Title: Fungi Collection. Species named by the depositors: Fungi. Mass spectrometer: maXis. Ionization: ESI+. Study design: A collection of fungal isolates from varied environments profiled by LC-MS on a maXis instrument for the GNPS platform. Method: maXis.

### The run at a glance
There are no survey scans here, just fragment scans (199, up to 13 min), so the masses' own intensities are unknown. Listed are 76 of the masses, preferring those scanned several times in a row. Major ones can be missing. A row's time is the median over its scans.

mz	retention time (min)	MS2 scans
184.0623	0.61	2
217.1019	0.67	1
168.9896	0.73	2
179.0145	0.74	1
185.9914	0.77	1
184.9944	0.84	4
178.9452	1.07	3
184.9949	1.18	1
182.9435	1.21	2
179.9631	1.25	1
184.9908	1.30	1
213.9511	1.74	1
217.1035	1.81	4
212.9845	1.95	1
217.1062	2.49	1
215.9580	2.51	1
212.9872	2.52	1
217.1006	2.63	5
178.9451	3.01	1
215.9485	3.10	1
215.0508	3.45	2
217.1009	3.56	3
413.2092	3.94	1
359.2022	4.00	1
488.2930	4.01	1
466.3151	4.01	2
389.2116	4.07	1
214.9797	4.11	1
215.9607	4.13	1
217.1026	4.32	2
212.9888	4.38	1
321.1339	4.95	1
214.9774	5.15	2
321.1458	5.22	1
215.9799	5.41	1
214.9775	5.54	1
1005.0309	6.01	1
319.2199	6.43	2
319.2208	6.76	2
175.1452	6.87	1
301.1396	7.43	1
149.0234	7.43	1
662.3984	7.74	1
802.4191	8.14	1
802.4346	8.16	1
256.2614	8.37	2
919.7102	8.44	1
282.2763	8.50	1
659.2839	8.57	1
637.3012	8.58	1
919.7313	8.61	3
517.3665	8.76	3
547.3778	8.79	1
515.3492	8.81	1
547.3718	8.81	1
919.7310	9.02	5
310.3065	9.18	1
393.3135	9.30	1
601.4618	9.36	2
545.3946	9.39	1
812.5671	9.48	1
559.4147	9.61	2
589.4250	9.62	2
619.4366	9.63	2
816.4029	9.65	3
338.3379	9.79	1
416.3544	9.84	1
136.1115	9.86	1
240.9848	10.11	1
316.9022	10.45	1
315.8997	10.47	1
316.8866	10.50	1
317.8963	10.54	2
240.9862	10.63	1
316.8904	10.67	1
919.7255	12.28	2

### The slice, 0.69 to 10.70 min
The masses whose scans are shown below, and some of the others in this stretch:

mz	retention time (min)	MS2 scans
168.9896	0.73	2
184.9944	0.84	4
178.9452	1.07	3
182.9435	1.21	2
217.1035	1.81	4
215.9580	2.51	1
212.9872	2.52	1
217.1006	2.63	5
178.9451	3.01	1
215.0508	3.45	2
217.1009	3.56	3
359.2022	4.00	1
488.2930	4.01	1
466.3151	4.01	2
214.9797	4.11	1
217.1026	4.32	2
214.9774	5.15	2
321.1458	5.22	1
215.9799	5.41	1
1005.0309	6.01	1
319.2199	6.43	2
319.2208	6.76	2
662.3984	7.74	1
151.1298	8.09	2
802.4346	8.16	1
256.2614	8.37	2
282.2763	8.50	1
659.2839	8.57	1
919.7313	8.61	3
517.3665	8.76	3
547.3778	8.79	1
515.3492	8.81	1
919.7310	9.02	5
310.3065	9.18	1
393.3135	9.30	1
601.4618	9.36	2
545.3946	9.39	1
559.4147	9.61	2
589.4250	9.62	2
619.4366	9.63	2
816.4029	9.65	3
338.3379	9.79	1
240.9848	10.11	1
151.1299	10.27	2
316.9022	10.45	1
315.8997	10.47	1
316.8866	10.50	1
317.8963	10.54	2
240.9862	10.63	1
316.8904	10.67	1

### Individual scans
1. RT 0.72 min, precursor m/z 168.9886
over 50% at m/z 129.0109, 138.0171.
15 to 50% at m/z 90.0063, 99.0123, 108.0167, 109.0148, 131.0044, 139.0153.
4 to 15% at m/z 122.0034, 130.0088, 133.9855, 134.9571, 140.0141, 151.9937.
Reads as magnesium adduct ion (MgC6H6O2Cl+).

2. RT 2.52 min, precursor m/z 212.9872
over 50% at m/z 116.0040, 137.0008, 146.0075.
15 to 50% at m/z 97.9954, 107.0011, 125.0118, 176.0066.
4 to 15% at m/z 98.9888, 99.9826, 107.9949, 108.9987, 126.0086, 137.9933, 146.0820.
Ranked ion formulas (unconfirmed): C8H6ClN2OS+ 0.69. If right, neutral C8H5ClN2OS, [M+H]+. Assuming C8H6ClN2OS+: assigned product ions: 126.0086 C6H5ClN+, 98.9888 C4H3OS+.

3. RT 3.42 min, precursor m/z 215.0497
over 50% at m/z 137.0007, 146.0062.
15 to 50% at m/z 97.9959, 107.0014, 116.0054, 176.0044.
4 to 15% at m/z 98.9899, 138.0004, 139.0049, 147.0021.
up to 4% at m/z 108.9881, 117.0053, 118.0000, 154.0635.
Ranked ion formulas (unconfirmed): C8H11N2O3S+ 0.12.

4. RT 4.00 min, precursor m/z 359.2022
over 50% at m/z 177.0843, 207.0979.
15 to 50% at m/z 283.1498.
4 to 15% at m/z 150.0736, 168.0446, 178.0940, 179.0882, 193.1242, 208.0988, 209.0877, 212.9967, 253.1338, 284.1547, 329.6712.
The ion is C14H27N6O5+. Likely class: Organonitrogen compounds.
Annotated peaks:
- 283.1498 C11H19N6O3+ (C3H8O2 lost)
- 209.0877 C5H13N4O5+
- 207.0979 C7H15N2O5+
- 168.0446 C11H6NO+

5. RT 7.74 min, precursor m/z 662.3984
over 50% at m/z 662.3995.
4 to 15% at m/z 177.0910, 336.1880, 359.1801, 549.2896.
Ion formula probably C33H57N3NaO9+.
Annotated peaks:
- 662.3995 C33H57N3NaO9+ precursor
- 177.0910 C11H13O2+

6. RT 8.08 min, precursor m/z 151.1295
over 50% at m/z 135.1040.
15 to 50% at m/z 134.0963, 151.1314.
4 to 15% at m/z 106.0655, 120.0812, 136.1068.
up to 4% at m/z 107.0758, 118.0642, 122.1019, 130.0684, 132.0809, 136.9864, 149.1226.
Unknown.

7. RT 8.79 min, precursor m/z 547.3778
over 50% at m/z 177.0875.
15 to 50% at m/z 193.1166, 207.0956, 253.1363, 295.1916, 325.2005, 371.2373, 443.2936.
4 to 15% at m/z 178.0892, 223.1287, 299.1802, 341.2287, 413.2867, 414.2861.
Ranked ion formulas (unconfirmed): C28H55N2O6S+ 0.23.

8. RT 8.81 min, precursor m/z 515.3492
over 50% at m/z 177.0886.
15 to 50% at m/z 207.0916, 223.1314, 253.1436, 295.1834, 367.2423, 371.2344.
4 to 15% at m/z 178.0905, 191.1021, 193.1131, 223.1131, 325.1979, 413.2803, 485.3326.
Ranked ion formulas (unconfirmed): C27H51N2O5S+ 0.24.

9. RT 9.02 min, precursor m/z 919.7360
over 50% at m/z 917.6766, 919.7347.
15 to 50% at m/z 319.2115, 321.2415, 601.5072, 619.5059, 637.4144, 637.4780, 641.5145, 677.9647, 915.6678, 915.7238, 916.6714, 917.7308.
Ion formula probably C57H100NaO7+. This spectrum alone may not be enough to confirm it.

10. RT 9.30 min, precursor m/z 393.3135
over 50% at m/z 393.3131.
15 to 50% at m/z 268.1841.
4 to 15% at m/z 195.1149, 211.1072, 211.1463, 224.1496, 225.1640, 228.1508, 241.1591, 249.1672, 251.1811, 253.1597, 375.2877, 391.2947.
Ion formula probably C28H41O+. This spectrum alone may not be enough to confirm it.
Annotated peaks:
- 393.3131 C28H41O+ precursor
- 253.1597 C18H21O+
- 251.1811 C19H23+
- 241.1591 C17H21O+
- 225.1640 C17H21+
- 211.1463 C16H19+
- 195.1149 C15H15+
Ranked candidates for C28H40O [M+H]+:
- Ergosta-4,6,8(14),22-tetraen-3-one, CC(C)C(C)C=CC(C)C1CCC2=C3C=CC4=CC(=O)CCC4(C)C3CCC21C: 0.18
- other: 0.82

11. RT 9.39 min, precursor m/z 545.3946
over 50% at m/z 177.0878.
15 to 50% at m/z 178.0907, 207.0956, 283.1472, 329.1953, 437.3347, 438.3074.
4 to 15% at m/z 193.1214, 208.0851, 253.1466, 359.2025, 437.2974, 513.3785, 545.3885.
Ranked ion formulas (unconfirmed): C32H53N2O5+ 0.28.

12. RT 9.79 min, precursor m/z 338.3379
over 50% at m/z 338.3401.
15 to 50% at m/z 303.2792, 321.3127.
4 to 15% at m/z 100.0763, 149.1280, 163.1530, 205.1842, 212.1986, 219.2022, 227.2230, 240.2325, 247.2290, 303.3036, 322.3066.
Ion formula probably C22H44NO+. This scan alone may not settle the call.

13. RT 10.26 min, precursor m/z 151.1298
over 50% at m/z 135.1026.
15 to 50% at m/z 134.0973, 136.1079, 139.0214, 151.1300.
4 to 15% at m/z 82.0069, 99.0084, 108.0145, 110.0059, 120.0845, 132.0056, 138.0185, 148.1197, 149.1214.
No annotation.

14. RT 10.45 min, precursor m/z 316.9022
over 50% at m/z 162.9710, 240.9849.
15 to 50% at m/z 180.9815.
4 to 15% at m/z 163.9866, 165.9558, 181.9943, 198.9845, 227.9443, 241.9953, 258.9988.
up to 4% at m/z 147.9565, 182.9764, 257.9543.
Reads as inorganic or metal-containing ion.

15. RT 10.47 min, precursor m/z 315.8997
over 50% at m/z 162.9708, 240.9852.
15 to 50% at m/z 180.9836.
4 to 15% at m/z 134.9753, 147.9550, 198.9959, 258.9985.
Reads as inorganic or metal-containing ion.

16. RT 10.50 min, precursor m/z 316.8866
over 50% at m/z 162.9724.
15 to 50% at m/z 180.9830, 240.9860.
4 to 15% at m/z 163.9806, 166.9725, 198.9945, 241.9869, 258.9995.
Reads as inorganic or metal-containing ion.

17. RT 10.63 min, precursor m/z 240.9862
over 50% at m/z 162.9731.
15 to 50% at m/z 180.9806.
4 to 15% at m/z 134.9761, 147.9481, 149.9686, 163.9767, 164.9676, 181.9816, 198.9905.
Reads as inorganic or metal-containing ion.

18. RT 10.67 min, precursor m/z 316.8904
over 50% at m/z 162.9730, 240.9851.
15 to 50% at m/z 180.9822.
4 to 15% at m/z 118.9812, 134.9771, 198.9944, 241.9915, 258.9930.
Reads as inorganic or metal-containing ion.

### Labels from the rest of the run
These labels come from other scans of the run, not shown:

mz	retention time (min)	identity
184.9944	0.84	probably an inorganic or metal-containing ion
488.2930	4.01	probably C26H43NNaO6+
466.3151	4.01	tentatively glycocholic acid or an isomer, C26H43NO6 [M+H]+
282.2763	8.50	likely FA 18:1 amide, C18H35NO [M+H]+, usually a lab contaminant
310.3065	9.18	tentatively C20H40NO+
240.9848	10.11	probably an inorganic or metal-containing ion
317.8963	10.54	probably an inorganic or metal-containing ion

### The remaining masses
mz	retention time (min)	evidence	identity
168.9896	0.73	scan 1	probably a magnesium adduct ion
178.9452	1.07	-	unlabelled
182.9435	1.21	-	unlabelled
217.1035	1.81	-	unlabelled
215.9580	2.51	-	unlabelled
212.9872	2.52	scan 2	unlabelled
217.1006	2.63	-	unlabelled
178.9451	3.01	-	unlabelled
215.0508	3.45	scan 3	unlabelled
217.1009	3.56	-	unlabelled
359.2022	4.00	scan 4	C14H27N6O5+
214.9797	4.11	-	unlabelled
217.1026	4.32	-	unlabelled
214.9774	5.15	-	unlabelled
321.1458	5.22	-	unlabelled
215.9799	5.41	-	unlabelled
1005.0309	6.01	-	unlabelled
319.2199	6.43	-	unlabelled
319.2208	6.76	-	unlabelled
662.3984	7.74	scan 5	tentatively C33H57N3NaO9+
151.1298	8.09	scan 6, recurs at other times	unlabelled (perhaps background, or a peak's tail)
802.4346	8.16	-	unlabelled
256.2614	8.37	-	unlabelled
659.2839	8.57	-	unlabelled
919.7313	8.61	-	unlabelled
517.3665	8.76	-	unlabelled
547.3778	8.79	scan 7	unlabelled
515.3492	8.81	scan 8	unlabelled
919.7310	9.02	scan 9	tentatively C57H100NaO7+
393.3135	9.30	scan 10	tentatively C28H41O+
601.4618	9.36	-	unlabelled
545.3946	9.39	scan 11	unlabelled
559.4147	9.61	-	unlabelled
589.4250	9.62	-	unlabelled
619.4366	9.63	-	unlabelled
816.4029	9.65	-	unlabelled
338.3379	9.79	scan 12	tentatively C22H44NO+
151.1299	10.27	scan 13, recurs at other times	unlabelled (perhaps background, or a peak's tail)
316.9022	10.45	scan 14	probably an inorganic or metal-containing ion
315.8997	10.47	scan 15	probably an inorganic or metal-containing ion
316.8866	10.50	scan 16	probably an inorganic or metal-containing ion
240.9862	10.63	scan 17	probably an inorganic or metal-containing ion
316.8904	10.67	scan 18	probably an inorganic or metal-containing ion